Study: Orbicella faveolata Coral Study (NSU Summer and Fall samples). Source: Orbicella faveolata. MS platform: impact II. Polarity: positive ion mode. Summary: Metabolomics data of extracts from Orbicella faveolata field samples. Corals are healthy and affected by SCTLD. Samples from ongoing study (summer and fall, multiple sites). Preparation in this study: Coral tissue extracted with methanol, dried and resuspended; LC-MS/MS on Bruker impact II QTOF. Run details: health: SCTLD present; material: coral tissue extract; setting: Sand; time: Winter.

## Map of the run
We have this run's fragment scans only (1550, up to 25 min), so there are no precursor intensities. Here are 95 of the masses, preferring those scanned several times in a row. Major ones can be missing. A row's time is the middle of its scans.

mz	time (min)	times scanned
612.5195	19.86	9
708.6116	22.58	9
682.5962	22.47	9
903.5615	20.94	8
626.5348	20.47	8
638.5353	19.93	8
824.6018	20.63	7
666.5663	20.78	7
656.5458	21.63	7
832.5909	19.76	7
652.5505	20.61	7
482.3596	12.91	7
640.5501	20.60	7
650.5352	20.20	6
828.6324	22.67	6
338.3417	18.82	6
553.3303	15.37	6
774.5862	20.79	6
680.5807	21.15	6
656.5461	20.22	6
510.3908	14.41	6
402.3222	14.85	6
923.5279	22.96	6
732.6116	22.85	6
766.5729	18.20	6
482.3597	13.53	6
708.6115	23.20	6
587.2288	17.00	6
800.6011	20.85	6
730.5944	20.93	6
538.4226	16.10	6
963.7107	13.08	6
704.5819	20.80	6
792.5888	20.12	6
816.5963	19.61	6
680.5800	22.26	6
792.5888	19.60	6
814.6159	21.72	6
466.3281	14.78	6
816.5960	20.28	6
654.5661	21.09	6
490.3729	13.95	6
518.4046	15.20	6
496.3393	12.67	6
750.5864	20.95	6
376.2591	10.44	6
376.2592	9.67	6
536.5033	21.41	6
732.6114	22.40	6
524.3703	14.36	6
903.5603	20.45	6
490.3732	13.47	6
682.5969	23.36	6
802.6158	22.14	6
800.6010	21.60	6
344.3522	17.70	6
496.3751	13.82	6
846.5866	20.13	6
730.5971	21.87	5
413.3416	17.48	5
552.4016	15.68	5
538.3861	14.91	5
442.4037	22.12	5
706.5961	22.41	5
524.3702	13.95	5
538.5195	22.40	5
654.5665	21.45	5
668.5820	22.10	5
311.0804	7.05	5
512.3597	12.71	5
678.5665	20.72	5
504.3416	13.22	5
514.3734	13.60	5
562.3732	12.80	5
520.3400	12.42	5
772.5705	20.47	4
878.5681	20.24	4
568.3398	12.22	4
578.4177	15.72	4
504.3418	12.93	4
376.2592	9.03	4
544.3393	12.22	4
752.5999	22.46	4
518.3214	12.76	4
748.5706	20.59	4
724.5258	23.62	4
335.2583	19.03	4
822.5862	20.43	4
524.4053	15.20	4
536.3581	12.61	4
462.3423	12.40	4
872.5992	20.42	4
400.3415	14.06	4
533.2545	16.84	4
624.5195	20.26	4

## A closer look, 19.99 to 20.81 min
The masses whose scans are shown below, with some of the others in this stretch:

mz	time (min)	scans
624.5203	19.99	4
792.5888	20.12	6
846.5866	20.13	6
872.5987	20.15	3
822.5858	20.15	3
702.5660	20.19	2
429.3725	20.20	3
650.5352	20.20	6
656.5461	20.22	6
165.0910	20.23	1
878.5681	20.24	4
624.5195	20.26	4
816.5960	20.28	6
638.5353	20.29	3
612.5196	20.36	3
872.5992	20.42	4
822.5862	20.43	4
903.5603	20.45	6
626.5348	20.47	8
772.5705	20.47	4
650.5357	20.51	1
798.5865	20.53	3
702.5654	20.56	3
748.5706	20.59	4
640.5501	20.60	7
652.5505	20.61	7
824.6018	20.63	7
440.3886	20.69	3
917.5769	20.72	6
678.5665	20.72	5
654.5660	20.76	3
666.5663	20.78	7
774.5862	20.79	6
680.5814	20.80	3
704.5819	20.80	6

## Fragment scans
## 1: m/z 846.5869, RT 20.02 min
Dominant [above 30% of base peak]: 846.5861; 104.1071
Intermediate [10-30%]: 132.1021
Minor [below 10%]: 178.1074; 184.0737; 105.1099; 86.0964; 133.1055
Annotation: Ion formula probably C52H80NO8+.
Peaks: 846.5861 = precursor; 178.1074 = C7H16NO4+; 132.1021 = C6H14NO2+; 104.1071 = C5H14NO+; 86.0964 = C5H12N+

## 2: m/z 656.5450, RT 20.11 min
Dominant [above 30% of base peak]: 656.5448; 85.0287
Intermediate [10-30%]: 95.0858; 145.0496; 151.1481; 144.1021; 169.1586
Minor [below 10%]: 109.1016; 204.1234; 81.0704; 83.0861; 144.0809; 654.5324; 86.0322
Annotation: Fragments with one fitting formula: 169.1586 C11H21O+, 151.1481 C11H19+, 145.0496 C6H9O4+, 144.1021 C7H14NO2+, 144.0809 C10H10N+, 109.1016 C8H13+, 95.0858 C7H11+, 85.0287 C4H5O2+, 83.0861 C6H11+, 81.0704 C6H9+.

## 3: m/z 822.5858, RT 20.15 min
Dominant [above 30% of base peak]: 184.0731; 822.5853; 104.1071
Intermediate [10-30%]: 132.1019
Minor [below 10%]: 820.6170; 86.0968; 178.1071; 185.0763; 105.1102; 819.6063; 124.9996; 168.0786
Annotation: Fragments with one fitting formula: 132.1019 C6H14NO2+, 104.1071 C5H14NO+, 86.0968 C5H12N+.

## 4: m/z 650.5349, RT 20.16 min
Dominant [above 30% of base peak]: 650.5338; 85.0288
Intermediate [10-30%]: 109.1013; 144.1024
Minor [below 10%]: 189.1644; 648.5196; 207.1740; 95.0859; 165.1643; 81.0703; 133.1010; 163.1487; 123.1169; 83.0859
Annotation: Formula candidates: C39H72NO6+ 0.90. Assuming C39H72NO6+: peaks explained: 207.1740 C14H23O+, 189.1644 C14H21+, 165.1643 C12H21+, 163.1487 C12H19+, 133.1010 C10H13+, 123.1169 C9H15+, 109.1013 C8H13+, 95.0859 C7H11+, 85.0288 C4H5O2+, 83.0859 C6H11+, 81.0703 C6H9+.

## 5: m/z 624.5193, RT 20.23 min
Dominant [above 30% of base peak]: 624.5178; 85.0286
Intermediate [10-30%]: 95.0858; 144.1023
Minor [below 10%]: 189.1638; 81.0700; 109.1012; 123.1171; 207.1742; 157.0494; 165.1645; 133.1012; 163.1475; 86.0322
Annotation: Formula candidates: C37H70NO6+ 0.89. Assuming C37H70NO6+: assigned ions: 207.1742 C14H23O+, 189.1638 C14H21+, 165.1645 C12H21+, 163.1475 C12H19+, 157.0494 C7H9O4+, 133.1012 C10H13+, 123.1171 C9H15+, 109.1012 C8H13+, 95.0858 C7H11+, 85.0286 C4H5O2+, 81.0700 C6H9+.

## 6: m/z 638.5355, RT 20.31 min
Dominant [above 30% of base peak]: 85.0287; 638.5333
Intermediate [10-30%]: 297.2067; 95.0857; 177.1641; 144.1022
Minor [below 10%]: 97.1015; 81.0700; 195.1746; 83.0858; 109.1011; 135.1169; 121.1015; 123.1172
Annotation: Ion formula probably C38H72NO6+. (p = 0.57).
Peaks: 638.5333 = precursor; 297.2067 = C17H29O4+; 195.1746 = C13H23O+; 177.1641 = C13H21+; 144.1022 = C7H14NO2+; 135.1169 = C10H15+; 123.1172 = C9H15+; 121.1015 = C9H13+; 109.1011 = C8H13+; 97.1015 = C7H13+; 95.0857 = C7H11+; 85.0287 = C4H5O2+; 83.0858 = C6H11+; 81.0700 = C6H9+
Structure candidates for C38H72NO6 [M]+, most likely first: 10% CCCCCCCCC=CCCCCCCCC(=O)OCCCCCCCCCCCCC(=O)OC(CC(=O)O)C[N+](C)(C)C (in silico); 90% something else

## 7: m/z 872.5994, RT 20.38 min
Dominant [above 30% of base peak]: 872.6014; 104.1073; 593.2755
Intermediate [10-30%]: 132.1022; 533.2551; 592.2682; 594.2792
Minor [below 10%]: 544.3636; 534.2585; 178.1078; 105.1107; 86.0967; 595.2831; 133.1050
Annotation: Ion formula probably C54H82NO8+.
Peaks: 872.6014 = precursor; 544.3636 = C32H50NO6+; 533.2551 = C32H37O7+; 178.1078 = C7H16NO4+; 132.1022 = C6H14NO2+; 104.1073 = C5H14NO+; 86.0967 = C5H12N+

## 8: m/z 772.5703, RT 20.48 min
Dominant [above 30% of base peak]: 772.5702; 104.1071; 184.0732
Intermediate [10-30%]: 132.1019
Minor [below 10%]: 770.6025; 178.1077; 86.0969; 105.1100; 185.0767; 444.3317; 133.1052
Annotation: Fragments with one fitting formula: 132.1019 C6H14NO2+, 104.1071 C5H14NO+, 86.0969 C5H12N+. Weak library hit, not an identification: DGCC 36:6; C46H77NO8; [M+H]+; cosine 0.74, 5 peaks.

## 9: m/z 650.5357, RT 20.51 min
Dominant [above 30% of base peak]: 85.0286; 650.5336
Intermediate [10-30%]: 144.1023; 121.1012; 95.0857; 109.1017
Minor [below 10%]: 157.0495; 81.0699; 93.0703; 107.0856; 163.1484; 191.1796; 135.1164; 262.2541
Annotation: Formula candidates: C39H72NO6+ 0.58. Assuming C39H72NO6+: fragment formulas: 262.2541 C18H32N+, 191.1796 C14H23+, 163.1484 C12H19+, 157.0495 C7H9O4+, 135.1164 C10H15+, 121.1012 C9H13+, 109.1017 C8H13+, 107.0856 C8H11+, 95.0857 C7H11+, 93.0703 C7H9+, 85.0286 C4H5O2+, 81.0699 C6H9+.

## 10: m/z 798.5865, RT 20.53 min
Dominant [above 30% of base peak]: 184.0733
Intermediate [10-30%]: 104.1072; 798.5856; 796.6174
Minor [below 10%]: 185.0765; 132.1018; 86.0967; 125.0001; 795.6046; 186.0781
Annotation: Fragments with one fitting formula: 132.1018 C6H14NO2+, 104.1072 C5H14NO+.

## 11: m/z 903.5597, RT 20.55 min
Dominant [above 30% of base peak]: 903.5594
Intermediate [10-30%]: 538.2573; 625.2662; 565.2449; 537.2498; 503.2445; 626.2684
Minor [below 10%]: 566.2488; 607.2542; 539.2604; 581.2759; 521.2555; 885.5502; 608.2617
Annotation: [M+H]+ of C55H74N4O7; a weak lead is C=Cc1c(C)c2cc3nc(c4c5nc(cc6[nH]c(cc1[nH]2)c(C)c6CC)C(C)=C5C(=O)OC4(O)C(=O)OC)C(CCC(=O)OCC=C(C)CCCC(C)CCCC(C)CCCC(C)C)C3C or something close to it. A better scan would help confirm this. (p = 0.58).
Peaks: 903.5594 = precursor; 885.5502 = C55H73N4O6+ loss of H2O; 625.2662 = C35H37N4O7+; 608.2617 = C35H36N4O6+•; 607.2542 = C35H35N4O6+; 581.2759 = C34H37N4O5+; 565.2449 = C33H33N4O5+; 537.2498 = C32H33N4O4+

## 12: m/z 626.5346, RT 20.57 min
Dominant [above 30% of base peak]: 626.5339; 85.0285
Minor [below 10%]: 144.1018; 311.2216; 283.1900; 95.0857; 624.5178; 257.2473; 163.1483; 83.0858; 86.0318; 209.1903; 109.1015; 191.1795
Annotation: Formula candidates: C37H72NO6+ 0.87. Assuming C37H72NO6+: peaks explained: 311.2216 C18H31O4+, 283.1900 C16H27O4+, 95.0857 C7H11+, 85.0285 C4H5O2+.

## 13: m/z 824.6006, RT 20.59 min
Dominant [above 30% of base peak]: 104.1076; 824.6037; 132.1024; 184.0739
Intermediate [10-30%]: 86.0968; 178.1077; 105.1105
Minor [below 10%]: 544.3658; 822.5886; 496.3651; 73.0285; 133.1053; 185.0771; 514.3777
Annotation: Fragments with one fitting formula: 132.1024 C6H14NO2+, 104.1076 C5H14NO+, 86.0968 C5H12N+. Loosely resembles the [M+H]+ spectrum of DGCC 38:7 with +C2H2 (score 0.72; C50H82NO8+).

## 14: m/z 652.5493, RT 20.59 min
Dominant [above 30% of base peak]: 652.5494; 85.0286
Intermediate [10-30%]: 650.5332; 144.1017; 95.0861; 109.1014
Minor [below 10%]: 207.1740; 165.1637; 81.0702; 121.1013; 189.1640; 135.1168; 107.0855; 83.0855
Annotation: Likely formula C39H74NO6 ([M]+, ion C39H74NO6+). (p = 0.80).
Peaks: 652.5494 = precursor; 207.1740 = C14H23O+; 189.1640 = C14H21+; 165.1637 = C12H21+; 144.1017 = C7H14NO2+; 135.1168 = C10H15+; 121.1013 = C9H13+; 109.1014 = C8H13+; 107.0855 = C8H11+; 95.0861 = C7H11+; 85.0286 = C4H5O2+; 83.0855 = C6H11+; 81.0702 = C6H9+

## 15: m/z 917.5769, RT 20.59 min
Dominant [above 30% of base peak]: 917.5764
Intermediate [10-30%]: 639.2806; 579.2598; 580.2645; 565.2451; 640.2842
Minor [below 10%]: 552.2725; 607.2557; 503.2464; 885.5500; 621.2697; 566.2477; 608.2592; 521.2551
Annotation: Ion formula probably C56H77N4O7+. (p = 0.63).
Peaks: 917.5764 = precursor; 885.5500 = C55H73N4O6+ loss of CH4O; 639.2806 = C36H39N4O7+; 621.2697 = C36H37N4O6+; 607.2557 = C35H35N4O6+; 579.2598 = C34H35N4O5+; 565.2451 = C33H33N4O5+; 552.2725 = C30H38N3O7+
Structure candidates for C56H76N4O7 [M+H]+, most likely first: 50% C=Cc1c(C)c2cc3nc(c4c5nc(cc6[nH]c(cc1[nH]2)c(C)c6CC)C(C)=C5C(=O)OC4(OC)C(=O)OC)C(CCC(=O)OCC=C(C)CCCC(C)CCCC(C)CCCC(C)C)C3C; 50% something else

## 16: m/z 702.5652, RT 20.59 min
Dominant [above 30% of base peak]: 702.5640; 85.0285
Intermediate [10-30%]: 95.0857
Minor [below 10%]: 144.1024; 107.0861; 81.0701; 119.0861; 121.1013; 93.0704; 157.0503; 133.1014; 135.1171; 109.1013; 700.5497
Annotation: Formula candidates: C43H76NO6+ 0.88. Assuming C43H76NO6+: fragments: 157.0503 C7H9O4+, 135.1171 C10H15+, 133.1014 C10H13+, 121.1013 C9H13+, 119.0861 C9H11+, 109.1013 C8H13+, 107.0861 C8H11+, 95.0857 C7H11+, 93.0704 C7H9+, 85.0285 C4H5O2+, 81.0701 C6H9+.

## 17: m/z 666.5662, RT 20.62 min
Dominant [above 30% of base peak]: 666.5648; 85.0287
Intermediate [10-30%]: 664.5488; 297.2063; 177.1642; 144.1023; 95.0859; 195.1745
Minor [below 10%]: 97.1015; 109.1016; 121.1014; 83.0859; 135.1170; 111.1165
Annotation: Formula candidates: C40H76NO6+ 0.88. Assuming C40H76NO6+: peaks explained: 297.2063 C17H29O4+, 195.1745 C13H23O+, 177.1642 C13H21+, 135.1170 C10H15+, 121.1014 C9H13+, 111.1165 C8H15+, 109.1016 C8H13+, 97.1015 C7H13+, 95.0859 C7H11+, 85.0287 C4H5O2+, 83.0859 C6H11+.

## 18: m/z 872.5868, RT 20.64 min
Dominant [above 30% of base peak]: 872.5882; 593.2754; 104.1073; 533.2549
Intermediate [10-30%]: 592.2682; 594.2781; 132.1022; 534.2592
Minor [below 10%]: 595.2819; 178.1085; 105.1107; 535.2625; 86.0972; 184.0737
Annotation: Fragments with one fitting formula: 132.1022 C6H14NO2+, 104.1073 C5H14NO+.

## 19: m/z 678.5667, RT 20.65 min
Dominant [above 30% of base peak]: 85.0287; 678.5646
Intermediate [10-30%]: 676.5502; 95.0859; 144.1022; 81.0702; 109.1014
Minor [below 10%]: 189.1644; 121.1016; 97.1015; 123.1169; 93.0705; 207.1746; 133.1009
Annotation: Formula candidates: C41H76NO6+ 0.84. Assuming C41H76NO6+: peaks explained: 207.1746 C14H23O+, 189.1644 C14H21+, 133.1009 C10H13+, 123.1169 C9H15+, 121.1016 C9H13+, 109.1014 C8H13+, 97.1015 C7H13+, 95.0859 C7H11+, 93.0705 C7H9+, 85.0287 C4H5O2+, 81.0702 C6H9+.

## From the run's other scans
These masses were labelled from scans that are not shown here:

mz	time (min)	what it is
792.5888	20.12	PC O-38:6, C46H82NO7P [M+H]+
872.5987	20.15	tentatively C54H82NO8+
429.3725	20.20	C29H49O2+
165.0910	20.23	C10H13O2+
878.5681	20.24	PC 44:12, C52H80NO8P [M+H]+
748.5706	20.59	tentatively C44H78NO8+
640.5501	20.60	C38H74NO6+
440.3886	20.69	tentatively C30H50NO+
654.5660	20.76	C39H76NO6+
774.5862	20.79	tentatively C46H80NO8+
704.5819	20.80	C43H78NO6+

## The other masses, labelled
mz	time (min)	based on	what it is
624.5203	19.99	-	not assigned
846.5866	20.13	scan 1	tentatively C52H80NO8+
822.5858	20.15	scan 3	not assigned
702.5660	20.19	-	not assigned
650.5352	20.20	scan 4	not assigned
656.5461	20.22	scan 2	not assigned
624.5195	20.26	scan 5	not assigned
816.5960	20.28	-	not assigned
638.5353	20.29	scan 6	tentatively C38H72NO6+
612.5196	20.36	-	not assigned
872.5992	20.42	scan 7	tentatively C54H82NO8+
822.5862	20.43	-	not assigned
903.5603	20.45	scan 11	tentatively C=Cc1c(C)c2cc3nc(c4c5nc(cc6[nH]c(cc1[nH]2)c(C)c6CC)C(C)=C5C(=O)OC4(O)C(=O)OC)C(CCC(=O)OCC=C(C)CCCC(C)CCCC(C)CCCC(C)C)C3C or an isomer, C55H74N4O7 [M+H]+
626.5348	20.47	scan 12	not assigned
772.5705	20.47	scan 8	not assigned
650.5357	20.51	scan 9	not assigned
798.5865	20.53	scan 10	not assigned
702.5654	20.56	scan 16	not assigned
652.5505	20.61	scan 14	probably C39H74NO6 [M]+
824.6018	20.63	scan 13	not assigned
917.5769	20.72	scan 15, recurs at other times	tentatively C56H77N4O7+ (perhaps background, or a peak's tail)
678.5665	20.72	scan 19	not assigned
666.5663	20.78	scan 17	not assigned
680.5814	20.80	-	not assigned